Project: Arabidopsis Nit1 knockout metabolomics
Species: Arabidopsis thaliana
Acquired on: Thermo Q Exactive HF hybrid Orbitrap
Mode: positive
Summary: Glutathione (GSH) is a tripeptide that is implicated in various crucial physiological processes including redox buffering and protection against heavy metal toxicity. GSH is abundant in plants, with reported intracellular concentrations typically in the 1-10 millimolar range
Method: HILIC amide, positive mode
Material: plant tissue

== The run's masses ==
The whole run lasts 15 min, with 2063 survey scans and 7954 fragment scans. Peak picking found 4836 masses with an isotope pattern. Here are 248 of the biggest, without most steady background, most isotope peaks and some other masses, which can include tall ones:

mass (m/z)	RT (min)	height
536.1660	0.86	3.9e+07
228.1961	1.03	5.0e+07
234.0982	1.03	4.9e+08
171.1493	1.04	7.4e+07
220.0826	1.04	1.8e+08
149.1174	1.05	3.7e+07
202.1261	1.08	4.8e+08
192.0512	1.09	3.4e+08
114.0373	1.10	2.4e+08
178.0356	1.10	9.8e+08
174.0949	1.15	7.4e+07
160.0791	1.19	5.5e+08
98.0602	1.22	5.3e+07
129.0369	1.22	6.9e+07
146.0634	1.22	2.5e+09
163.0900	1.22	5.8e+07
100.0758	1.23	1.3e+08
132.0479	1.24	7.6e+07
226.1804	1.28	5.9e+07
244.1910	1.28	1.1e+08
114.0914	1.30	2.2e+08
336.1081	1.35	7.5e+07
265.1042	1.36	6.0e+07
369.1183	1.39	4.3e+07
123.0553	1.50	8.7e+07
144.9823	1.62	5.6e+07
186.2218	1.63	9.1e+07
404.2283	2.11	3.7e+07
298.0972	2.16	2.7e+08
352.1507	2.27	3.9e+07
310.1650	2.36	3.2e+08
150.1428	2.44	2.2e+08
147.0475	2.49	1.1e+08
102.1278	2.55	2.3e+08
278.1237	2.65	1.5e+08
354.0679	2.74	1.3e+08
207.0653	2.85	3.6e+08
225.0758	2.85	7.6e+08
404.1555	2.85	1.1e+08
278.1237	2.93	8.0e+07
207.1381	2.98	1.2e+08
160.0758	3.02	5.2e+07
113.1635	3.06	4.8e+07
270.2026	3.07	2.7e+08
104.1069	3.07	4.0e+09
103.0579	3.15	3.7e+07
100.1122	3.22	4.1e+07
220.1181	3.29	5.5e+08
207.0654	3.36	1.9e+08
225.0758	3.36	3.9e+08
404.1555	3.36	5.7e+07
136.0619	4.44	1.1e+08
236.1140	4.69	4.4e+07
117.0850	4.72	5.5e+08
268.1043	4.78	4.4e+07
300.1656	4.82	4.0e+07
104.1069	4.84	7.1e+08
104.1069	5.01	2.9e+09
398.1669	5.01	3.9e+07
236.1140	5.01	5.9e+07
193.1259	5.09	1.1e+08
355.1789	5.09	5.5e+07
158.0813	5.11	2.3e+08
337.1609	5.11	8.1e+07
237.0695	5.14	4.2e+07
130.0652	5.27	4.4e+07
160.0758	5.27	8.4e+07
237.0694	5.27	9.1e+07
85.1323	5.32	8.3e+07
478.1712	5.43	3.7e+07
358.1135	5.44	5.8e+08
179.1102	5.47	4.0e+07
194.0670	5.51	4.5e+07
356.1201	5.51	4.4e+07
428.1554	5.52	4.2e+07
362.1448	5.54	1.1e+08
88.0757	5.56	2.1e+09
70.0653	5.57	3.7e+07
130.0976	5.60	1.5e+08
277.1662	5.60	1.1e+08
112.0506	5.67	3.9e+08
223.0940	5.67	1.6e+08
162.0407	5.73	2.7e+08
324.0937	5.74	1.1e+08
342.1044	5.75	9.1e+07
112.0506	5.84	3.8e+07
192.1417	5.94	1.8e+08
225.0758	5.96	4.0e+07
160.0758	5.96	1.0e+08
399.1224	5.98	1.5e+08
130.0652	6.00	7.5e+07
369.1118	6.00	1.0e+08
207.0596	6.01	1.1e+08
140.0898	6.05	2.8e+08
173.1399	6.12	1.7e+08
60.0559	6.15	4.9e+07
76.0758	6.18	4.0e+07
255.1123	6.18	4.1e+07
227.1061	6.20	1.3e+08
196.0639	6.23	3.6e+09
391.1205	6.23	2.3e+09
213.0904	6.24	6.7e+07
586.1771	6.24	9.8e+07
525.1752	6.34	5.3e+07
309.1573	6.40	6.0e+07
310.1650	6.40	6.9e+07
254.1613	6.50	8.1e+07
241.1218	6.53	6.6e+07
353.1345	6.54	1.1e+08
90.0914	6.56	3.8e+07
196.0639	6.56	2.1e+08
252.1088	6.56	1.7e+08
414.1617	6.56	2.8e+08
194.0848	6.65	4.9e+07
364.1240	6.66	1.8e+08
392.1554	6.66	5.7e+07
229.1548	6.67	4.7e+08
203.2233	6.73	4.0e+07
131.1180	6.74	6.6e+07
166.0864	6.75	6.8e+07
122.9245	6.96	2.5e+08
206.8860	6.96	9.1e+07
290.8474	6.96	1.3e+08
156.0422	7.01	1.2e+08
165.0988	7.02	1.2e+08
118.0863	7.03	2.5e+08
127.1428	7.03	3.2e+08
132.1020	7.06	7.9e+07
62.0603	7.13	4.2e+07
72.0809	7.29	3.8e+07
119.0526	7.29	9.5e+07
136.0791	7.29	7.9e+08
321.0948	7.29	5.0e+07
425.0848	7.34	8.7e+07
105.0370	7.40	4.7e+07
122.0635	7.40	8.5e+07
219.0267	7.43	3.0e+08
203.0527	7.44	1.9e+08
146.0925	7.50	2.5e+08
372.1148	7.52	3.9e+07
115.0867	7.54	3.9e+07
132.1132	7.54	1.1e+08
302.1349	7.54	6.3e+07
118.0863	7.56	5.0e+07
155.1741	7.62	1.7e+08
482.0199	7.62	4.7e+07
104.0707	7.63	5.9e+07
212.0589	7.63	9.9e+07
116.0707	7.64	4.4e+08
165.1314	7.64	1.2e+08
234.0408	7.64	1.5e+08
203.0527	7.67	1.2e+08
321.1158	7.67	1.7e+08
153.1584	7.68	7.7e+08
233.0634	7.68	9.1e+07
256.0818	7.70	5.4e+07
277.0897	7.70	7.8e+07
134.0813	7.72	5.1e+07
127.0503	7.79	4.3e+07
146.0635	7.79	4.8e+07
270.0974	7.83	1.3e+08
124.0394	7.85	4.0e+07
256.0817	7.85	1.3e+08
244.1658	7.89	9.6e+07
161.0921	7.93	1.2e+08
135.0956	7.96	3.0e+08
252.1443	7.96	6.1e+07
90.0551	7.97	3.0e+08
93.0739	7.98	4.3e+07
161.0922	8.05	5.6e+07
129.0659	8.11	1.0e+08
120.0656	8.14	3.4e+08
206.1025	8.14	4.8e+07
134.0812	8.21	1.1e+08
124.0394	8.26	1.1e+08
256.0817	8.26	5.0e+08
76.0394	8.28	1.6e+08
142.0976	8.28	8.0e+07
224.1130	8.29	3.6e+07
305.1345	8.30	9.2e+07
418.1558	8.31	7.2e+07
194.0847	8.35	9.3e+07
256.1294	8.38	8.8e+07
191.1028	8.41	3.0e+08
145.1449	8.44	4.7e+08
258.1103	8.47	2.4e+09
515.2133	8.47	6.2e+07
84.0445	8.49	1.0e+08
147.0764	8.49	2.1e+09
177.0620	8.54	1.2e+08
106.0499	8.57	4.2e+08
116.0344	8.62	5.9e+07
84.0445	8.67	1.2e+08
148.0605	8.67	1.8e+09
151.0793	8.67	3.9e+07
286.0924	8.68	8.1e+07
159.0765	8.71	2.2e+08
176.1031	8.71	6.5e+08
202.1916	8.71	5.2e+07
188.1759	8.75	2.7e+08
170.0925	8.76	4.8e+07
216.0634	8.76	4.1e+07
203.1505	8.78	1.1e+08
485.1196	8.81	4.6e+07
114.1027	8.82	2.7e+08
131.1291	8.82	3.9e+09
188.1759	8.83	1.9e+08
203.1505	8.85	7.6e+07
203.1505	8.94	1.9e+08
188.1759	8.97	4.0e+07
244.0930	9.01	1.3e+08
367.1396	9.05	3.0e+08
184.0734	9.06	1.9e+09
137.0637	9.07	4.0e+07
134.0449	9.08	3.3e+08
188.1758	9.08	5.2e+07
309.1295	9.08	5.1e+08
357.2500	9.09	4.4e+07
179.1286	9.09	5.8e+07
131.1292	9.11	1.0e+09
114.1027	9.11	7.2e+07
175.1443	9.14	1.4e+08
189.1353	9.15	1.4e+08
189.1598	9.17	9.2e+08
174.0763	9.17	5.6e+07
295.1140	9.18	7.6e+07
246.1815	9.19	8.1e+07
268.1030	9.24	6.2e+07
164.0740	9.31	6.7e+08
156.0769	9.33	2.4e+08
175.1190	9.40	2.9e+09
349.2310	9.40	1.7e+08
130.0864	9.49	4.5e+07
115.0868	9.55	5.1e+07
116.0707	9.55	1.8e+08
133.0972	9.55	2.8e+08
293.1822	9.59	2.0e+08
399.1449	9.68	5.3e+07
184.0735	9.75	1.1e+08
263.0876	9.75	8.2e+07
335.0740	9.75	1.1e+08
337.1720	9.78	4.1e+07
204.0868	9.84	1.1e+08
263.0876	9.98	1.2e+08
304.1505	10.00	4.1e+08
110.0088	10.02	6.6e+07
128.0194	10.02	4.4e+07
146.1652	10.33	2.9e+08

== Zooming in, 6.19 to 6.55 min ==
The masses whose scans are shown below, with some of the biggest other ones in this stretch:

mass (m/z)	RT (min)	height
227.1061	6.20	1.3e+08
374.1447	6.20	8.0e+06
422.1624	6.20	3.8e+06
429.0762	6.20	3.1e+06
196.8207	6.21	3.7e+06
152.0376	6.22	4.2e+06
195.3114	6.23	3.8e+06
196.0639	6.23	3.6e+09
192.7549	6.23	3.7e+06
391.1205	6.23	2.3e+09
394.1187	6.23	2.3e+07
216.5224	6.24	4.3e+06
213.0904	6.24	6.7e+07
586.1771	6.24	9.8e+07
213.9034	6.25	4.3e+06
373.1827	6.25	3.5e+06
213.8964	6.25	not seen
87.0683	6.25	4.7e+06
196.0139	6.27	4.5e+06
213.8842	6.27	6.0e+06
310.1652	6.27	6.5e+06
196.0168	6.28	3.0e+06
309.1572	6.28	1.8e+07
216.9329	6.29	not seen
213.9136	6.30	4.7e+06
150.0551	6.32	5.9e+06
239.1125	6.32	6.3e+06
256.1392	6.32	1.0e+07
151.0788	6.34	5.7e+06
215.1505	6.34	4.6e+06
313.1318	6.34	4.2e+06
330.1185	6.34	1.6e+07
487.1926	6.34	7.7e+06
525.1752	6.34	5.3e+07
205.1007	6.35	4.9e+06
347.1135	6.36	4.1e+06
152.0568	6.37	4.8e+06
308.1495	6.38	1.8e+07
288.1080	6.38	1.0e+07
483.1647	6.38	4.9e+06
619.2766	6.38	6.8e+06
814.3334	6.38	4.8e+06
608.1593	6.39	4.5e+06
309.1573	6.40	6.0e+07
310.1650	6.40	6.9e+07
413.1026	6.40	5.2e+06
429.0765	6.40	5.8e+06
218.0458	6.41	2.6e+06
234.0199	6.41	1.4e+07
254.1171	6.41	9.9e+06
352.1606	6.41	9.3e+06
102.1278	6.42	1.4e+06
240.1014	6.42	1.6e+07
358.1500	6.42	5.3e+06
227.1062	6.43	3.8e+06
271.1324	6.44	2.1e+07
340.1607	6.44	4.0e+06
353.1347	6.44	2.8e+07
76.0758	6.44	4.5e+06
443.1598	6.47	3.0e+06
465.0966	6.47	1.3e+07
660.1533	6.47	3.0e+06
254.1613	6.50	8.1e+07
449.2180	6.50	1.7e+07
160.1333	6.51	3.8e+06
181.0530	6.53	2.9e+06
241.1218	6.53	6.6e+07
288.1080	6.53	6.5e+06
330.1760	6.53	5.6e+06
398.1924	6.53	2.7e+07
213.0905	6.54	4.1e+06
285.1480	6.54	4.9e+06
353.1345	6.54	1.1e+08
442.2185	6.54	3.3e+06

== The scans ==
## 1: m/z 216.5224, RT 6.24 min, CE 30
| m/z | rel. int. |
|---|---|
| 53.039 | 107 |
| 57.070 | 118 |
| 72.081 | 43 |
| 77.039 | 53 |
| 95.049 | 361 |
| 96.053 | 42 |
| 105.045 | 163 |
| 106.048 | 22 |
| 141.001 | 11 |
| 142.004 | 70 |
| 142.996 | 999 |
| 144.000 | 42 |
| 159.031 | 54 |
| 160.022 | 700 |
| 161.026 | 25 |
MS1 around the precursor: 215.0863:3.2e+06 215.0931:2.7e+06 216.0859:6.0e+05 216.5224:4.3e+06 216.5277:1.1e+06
Formula: undetermined. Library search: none.

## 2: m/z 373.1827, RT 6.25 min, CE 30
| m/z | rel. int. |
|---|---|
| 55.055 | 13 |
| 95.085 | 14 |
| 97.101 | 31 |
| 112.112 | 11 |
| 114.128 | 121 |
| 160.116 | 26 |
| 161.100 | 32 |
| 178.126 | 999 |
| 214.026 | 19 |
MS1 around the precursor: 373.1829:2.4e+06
Small ions: 114.128 C7H16N+. Ranked ion formulas (unconfirmed): C17H30ClN4OS+, score 0.14. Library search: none.

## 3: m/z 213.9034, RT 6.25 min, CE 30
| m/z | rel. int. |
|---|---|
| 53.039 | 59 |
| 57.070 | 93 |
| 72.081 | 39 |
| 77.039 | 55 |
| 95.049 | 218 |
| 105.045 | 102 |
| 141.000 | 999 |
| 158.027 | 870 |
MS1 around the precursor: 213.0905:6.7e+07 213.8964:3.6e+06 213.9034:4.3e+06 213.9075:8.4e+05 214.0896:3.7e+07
Formula: undetermined. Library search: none. The spectrum may be mixed.

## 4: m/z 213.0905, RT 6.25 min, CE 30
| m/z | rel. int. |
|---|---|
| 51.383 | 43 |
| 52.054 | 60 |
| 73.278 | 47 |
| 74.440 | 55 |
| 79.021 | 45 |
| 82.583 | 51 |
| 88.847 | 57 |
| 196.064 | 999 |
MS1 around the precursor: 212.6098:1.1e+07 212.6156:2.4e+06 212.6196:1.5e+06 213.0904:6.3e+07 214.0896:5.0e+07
The ion is C6H17N2O4S+. (p = 1.00).
Peak assignments:
196.064 C6H14NO4S+ (NH3 lost)
79.021 C2H7OS+ (C4H10N2O3 lost)

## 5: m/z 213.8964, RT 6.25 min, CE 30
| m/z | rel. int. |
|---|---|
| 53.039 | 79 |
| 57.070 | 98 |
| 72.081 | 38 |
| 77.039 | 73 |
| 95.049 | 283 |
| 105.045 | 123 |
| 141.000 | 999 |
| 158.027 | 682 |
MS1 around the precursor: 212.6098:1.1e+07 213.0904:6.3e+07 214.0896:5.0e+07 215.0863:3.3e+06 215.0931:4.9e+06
Formula: undetermined. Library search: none.

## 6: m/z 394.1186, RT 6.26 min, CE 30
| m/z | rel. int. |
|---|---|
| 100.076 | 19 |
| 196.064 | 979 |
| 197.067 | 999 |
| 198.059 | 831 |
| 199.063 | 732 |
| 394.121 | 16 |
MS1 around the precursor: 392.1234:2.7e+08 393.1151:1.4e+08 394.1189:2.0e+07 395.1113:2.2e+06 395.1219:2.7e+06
Formula: undetermined. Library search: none.

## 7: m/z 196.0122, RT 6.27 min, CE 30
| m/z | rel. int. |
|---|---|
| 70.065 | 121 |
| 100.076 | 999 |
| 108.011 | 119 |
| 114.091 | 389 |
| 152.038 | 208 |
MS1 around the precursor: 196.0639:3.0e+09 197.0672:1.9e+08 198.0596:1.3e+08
Formula: undetermined. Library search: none.

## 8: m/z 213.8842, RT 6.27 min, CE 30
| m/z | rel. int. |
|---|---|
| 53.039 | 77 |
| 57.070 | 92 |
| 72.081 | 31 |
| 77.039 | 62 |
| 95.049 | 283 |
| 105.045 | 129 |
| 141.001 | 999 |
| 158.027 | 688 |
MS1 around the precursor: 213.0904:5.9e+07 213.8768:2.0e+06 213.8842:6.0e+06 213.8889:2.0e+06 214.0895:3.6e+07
Formula: undetermined. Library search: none. The spectrum may be mixed.

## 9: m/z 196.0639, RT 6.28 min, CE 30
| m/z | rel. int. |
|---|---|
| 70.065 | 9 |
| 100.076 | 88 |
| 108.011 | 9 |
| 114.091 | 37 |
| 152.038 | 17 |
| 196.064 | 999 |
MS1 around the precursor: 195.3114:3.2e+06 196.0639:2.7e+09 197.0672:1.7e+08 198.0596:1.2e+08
Appears at about the same time as scan 4, and together they fit one molecule, C6H13NO4S, as [M+NH4]+ there and [M+H]+ here. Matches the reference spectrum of MES. Formula C6H13NO4S, ion [M+H]+, structure O=S(=O)(O)CCN1CCOCC1. Class: Organoheterocyclic compounds / Oxazinanes.
Peak assignments:
196.064 C6H14NO4S+ (precursor)
152.038 C4H10NO3S+ (C2H4O lost)
114.091 C6H12NO+ (piece *CCN1CCOCC1)
108.011 C2H6NO2S+ (C4H8O2 lost)
100.076 C5H10NO+ methylene-morpholinium
70.065 C4H8N+ (C2H6O4S lost)

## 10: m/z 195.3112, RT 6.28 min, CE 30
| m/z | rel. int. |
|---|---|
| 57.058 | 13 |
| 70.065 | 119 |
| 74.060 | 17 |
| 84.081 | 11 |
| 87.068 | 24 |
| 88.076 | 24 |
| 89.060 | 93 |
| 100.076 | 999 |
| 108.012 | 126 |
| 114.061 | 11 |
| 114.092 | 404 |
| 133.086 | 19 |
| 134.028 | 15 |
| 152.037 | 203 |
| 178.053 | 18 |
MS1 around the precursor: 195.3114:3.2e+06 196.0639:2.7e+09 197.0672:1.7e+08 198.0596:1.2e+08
Formula: undetermined. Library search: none.

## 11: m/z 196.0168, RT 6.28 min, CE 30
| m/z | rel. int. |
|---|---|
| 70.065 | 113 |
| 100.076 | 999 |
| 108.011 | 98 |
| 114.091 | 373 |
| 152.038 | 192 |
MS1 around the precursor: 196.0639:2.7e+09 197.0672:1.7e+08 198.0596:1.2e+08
Formula: undetermined. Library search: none. The spectrum may be mixed.

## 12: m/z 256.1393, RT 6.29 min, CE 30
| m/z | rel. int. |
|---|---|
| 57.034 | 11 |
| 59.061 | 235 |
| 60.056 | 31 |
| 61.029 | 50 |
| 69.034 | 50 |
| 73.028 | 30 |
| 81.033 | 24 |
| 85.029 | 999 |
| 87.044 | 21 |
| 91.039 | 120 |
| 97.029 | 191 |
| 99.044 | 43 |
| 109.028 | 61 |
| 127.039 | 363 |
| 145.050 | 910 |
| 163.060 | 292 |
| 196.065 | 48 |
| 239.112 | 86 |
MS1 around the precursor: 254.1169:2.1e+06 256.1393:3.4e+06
[M+NH4]+ of C9H18O7; a weak lead is 2-Hydroxypropyl beta-D-glucopyranoside, CC(O)COC1OC(CO)C(O)C(O)C1O or something close to it. (p = 0.54). Likely class: Organooxygen compounds.
Candidates for C9H18O7 [M+NH4]+, with the chance of each:
2-Hydroxypropyl beta-D-glucopyranoside, CC(O)COC1OC(CO)C(O)C(O)C1O, p=0.24
none of these, p=0.76
Peak assignments:
239.112 C9H19O7+ (NH3 lost)
163.060 C6H11O5+
145.050 C6H9O4+
127.039 C6H7O3+
109.028 C6H5O2+
99.044 C5H7O2+
97.029 C5H5O2+
91.039 C3H7O3+ (C6H15NO4 lost)
85.029 C4H5O2+
69.034 C4H5O+
61.029 C2H5O2+ (C7H17NO5 lost)

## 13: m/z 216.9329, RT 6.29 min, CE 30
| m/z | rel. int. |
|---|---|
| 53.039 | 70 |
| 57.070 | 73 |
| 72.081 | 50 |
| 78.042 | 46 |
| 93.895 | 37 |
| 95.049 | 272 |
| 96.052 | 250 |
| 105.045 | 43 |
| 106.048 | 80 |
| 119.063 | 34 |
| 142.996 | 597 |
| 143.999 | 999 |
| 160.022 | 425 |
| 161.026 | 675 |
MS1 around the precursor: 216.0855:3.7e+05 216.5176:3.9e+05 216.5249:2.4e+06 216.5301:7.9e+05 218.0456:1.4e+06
Formula: undetermined. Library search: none.

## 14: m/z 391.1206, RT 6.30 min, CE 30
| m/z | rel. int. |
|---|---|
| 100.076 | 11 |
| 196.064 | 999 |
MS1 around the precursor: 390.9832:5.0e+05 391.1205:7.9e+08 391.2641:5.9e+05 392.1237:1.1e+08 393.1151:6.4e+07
Comes out with scan 9, and together they fit one molecule, C6H13NO4S, as [M+H]+ there and [2M+H]+ here. So this ion is probably C12H27N2O8S2+.
Peak assignments:
196.064 C6H14NO4S+ (C6H13NO4S lost)

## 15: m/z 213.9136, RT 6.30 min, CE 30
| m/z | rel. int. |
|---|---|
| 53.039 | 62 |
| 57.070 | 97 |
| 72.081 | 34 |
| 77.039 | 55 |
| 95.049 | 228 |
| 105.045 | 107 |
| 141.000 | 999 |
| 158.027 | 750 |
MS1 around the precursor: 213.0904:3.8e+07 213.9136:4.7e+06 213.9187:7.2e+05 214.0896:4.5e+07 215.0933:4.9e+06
Formula: undetermined. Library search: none. The spectrum may be mixed.

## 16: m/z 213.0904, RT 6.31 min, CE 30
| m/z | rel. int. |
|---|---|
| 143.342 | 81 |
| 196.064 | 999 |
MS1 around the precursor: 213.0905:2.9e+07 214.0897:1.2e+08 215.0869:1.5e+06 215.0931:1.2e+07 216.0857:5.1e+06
Elutes with scan 9, and together they fit one molecule, C6H13NO4S, as [M+H]+ there and [M+NH4]+ here. That would make the ion C6H17N2O4S+.
Peak assignments:
196.064 C6H14NO4S+ (NH3 lost)

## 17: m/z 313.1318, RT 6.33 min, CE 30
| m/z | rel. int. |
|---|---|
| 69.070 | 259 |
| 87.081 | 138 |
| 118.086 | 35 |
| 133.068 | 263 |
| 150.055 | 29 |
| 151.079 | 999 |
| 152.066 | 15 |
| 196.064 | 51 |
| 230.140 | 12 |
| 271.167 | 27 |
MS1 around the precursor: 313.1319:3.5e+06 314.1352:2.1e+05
Ion C12H25O7S+, likely [M+H]+ of C12H24O7S; structure open. (p = 0.76).
Candidates for C12H24O7S [M+H]+, with the chance of each:
C[S+]([O-])CCCCCOC1OC(CO)C(O)C(O)C1O (in silico), p=0.14
none of these, p=0.86
Peak assignments:
151.079 C6H15O2S+ (C6H10O5 lost)
133.068 C6H13OS+ (C6H12O6 lost)
87.081 C5H11O+
69.070 C5H9+

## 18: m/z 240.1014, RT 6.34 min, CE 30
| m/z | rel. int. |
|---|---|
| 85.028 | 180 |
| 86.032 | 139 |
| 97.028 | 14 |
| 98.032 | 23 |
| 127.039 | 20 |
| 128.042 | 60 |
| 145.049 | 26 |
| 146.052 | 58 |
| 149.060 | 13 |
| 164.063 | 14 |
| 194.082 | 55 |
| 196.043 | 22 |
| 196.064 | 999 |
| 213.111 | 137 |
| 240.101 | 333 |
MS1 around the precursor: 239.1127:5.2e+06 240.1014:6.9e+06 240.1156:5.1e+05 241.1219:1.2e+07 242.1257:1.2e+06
Small ions: 85.028 C4H5O2+. Ranked ion formulas (unconfirmed): C7H18N3O4S+, score 0.22. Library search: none.

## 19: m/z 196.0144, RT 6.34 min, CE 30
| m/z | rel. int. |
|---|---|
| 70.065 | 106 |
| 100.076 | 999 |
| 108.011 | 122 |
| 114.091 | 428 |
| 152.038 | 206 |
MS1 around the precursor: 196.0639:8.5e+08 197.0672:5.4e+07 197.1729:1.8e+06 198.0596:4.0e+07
Formula: undetermined. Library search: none. The spectrum may be mixed.

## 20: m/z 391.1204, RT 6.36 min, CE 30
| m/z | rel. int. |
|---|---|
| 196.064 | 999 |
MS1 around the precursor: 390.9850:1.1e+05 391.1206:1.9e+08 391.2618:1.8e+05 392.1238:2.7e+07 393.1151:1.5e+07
Elutes with scan 9, and together they fit one molecule, C6H13NO4S, as [M+H]+ there and [2M+H]+ here. Likely MES, O=S(=O)(O)CCN1CCOCC1 (C6H13NO4S, [2M+H]+). This ion alone may not settle the call. (p = 0.87).
Peak assignments:
196.064 C6H14NO4S+ (C6H13NO4S lost)

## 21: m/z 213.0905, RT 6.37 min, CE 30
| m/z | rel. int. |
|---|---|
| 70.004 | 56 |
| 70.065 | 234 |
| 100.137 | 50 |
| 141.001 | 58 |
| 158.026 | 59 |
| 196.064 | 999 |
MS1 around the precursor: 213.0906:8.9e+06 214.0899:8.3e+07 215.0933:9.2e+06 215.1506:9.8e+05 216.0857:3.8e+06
Appears at about the same time as scan 9, and the two masses fit one molecule, C6H13NO4S, as [M+H]+ there and [M+NH4]+ here. So this ion is probably C6H17N2O4S+.
Peak assignments:
196.064 C6H14NO4S+ (NH3 lost)
70.065 C4H8N+

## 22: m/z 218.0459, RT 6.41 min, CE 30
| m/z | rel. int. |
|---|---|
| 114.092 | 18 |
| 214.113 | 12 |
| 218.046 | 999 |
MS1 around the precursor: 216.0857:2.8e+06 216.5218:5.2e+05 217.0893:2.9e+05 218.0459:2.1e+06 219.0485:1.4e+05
[M+Na]+ of C6H13NO4S; probably MES, O=S(=O)(O)CCN1CCOCC1 or a near isomer. This scan alone may not settle the call. (p = 0.73).
Candidates for C6H13NO4S [M+Na]+, with the chance of each:
MES, O=S(=O)(O)CCN1CCOCC1, p=0.16
none of these, p=0.84
Peak assignments:
218.046 C6H13NNaO4S+ (precursor)
114.092 C6H12NO+ (HNaO3S lost)

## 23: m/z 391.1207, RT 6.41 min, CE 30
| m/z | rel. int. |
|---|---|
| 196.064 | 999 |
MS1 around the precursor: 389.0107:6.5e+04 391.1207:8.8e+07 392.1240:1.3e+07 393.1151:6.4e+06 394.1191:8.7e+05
Comes out with scan 9, and together they fit one molecule, C6H13NO4S, as [M+H]+ there and [2M+H]+ here. Likely MES, O=S(=O)(O)CCN1CCOCC1 (C6H13NO4S, [2M+H]+). This ion alone may not settle the call. (p = 0.88).
Peak assignments:
196.064 C6H14NO4S+ (C6H13NO4S lost)

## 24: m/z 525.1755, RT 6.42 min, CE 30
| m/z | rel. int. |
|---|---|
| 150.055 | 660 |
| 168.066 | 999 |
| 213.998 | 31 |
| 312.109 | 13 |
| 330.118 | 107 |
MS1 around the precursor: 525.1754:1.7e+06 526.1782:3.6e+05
Small ions: 168.066 C8H10NO3+. Ranked ion formulas (unconfirmed): C20H33N2O12S+, score 0.17. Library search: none.

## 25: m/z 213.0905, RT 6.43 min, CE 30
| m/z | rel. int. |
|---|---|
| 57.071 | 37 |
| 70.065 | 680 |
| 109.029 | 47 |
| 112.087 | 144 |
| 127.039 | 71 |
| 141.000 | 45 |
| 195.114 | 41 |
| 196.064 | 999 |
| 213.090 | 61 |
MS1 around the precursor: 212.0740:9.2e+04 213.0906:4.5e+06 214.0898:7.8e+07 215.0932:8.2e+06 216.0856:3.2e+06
Appears at about the same time as scan 9, and together they fit one molecule, C6H13NO4S, as [M+H]+ there and [M+NH4]+ here. So this ion is probably C6H17N2O4S+.
Peak assignments:
213.090 C6H17N2O4S+ (precursor)
196.064 C6H14NO4S+ (NH3 lost)
109.029 C6H5O2+
70.065 C4H8N+

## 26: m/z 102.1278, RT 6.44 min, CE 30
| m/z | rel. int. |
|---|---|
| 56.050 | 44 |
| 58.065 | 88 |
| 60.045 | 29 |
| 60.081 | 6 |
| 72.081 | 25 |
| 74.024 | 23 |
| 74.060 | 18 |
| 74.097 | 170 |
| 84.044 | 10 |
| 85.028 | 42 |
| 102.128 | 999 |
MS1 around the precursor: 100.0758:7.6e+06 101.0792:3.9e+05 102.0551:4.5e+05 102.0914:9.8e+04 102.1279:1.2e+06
Tentatively Triethylamine, CCN(CC)CC (C6H15N, [M+H]+). (p = 0.69). Likely class: Organonitrogen compounds.
Candidates for C6H15N [M+H]+, with the chance of each:
Triethylamine, CCN(CC)CC, p=0.69
hexylamine, CCCCCCN, p=0.05
none of these, p=0.26
Peak assignments:
102.128 C6H16N+ (precursor)
74.097 C4H12N+ (C2H4 lost)
72.081 C4H10N+ (C2H6 lost)
58.065 C3H8N+ (C3H8 lost)

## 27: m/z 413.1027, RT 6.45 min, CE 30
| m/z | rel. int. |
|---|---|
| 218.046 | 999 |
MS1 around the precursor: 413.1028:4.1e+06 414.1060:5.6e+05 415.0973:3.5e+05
Elutes with scan 22, and the two masses fit one molecule, C6H13NO4S, as [M+Na]+ there and [2M+Na]+ here. [2M+Na]+ of C6H13NO4S; a weak lead is MES, O=S(=O)(O)CCN1CCOCC1 or something close to it. This ion alone may not settle the call. (p = 0.63)

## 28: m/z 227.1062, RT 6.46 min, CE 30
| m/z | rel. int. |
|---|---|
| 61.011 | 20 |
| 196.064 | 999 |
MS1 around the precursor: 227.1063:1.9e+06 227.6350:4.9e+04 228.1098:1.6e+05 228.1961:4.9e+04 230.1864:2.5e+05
Tentatively 3[N-Morpholino]propane sulfonic acid, O=S(=O)(O)CCCN1CCOCC1 (C7H15NO4S, [M+NH4]+). This ion alone may not settle the call. (p = 0.52).
Peak assignments:
196.064 C6H14NO4S+ (CH5N lost)

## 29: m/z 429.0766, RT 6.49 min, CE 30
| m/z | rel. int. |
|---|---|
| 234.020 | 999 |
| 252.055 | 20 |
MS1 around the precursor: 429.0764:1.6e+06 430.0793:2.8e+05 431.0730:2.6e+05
Comes out with scan 22, and the two masses fit one molecule, C6H13NO4S, as [M+Na]+ there and [2M+K]+ here. That would make the ion C12H26KN2O8S2+.
Peak assignments:
234.020 C6H13KNO4S+ (C6H13NO4S lost)

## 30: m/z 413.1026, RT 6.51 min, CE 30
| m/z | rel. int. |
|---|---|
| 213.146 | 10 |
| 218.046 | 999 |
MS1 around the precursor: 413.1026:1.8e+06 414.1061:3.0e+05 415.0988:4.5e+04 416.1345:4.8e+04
Appears at about the same time as scan 22, and the two masses fit one molecule, C6H13NO4S, as [M+Na]+ there and [2M+Na]+ here. [2M+Na]+ of C6H13NO4S; a weak lead is MES, O=S(=O)(O)CCN1CCOCC1 or something close to it. This ion alone may not settle the call. (p = 0.69)

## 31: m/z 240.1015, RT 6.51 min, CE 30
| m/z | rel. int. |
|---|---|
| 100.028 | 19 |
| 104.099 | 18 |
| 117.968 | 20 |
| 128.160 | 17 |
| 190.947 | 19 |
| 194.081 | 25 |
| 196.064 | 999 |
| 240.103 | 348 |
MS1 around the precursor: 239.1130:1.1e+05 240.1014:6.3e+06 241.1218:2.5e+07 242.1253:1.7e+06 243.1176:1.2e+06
Ranked ion formulas (unconfirmed): C7H18N3O4S+, score 0.60. The first would be C7H17N3O4S as [M+H]+. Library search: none.

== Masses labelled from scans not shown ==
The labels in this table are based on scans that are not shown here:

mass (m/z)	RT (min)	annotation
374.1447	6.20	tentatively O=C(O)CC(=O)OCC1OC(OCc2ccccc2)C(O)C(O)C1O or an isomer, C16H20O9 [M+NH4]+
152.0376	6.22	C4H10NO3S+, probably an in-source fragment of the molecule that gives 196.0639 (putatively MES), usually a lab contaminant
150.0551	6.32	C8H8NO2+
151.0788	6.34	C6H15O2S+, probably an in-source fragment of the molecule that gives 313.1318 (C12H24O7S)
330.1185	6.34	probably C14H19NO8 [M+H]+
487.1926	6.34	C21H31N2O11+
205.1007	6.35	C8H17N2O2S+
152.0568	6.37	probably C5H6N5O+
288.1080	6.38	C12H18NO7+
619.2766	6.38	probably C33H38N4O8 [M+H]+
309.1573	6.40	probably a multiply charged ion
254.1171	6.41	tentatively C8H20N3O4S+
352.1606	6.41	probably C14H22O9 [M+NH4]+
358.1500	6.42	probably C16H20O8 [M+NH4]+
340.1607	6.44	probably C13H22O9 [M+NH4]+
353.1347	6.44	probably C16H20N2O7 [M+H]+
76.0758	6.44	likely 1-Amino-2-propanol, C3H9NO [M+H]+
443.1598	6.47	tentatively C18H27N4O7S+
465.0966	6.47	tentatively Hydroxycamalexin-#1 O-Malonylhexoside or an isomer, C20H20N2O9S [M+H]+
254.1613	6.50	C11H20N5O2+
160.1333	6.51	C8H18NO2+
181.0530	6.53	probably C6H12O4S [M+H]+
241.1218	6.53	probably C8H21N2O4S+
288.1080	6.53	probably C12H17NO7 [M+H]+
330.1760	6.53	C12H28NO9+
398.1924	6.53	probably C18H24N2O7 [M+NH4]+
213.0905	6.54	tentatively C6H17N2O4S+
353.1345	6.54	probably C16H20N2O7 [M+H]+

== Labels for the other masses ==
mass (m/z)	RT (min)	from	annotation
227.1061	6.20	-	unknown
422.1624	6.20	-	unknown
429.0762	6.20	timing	probably [2M+K]+ of the molecule that gives 196.0639 (putatively MES), usually a lab contaminant
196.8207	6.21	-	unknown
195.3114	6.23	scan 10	unknown
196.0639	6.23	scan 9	putatively MES, C6H13NO4S [M+H]+, usually a lab contaminant
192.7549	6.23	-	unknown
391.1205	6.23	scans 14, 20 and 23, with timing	probably [2M+H]+ of the molecule that gives 196.0639 (putatively MES), usually a lab contaminant
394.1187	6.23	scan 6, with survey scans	probably an isotope peak of 391.1205
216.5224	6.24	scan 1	unknown
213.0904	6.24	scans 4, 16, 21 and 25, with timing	probably [M+NH4]+ of the molecule that gives 196.0639 (putatively MES), usually a lab contaminant
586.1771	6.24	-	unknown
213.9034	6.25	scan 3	unknown
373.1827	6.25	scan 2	unknown
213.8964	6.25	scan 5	unknown
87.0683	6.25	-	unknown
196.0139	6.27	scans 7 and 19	unknown
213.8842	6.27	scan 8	unknown
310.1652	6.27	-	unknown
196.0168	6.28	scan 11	unknown
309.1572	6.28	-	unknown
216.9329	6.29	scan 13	unknown
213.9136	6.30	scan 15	unknown
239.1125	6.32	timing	probably [M+H]+ of the molecule that gives 256.1392 (tentatively 2-Hydroxypropyl beta-D-glucopyranoside or an isomer)
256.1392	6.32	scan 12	tentatively 2-Hydroxypropyl beta-D-glucopyranoside or an isomer, C9H18O7 [M+NH4]+
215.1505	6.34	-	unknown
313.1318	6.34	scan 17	probably C12H24O7S [M+H]+
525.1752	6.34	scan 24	unknown
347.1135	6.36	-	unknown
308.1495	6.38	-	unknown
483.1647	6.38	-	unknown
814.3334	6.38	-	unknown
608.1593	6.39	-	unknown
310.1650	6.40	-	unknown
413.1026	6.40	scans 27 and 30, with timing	probably [2M+Na]+ of the molecule that gives 218.0458 (likely MES or an isomer), usually a lab contaminant
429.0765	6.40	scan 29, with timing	probably [2M+K]+ of the molecule that gives 218.0458 (likely MES or an isomer), usually a lab contaminant
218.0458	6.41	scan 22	likely MES or an isomer, C6H13NO4S [M+Na]+, usually a lab contaminant
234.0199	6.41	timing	probably [M+K]+ of the molecule that gives 218.0458 (likely MES or an isomer), usually a lab contaminant
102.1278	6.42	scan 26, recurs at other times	tentatively Triethylamine, C6H15N [M+H]+, usually a lab contaminant (perhaps background, or a peak's tail)
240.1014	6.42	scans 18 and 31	unknown
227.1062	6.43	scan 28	tentatively 3[N-Morpholino]propane sulfonic acid, C7H15NO4S [M+NH4]+, usually a lab contaminant
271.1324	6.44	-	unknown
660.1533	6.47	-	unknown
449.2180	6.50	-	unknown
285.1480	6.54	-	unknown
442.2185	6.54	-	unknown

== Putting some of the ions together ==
- At 6.23 min, 5 masses probably come from one molecule, putatively MES (C6H13NO4S), usually a lab contaminant: 196.0639 [M+H]+, 213.0904 [M+NH4]+, 391.1205 [2M+H]+, 429.0762 [2M+K]+ and 152.0376 fragment.
- At 6.32 min, 2 masses probably come from one molecule, tentatively 2-Hydroxypropyl beta-D-glucopyranoside or an isomer (C9H18O7): 256.1392 [M+NH4]+ and 239.1125 [M+H]+.
- At 6.34 min, 2 masses probably come from one molecule, C12H24O7S: 313.1318 [M+H]+ and 151.0788 fragment.
- At 6.41 min, 4 masses probably come from one molecule, likely MES or an isomer (C6H13NO4S), usually a lab contaminant: 218.0458 [M+Na]+, 234.0199 [M+K]+, 413.1026 [2M+Na]+ and 429.0765 [2M+K]+.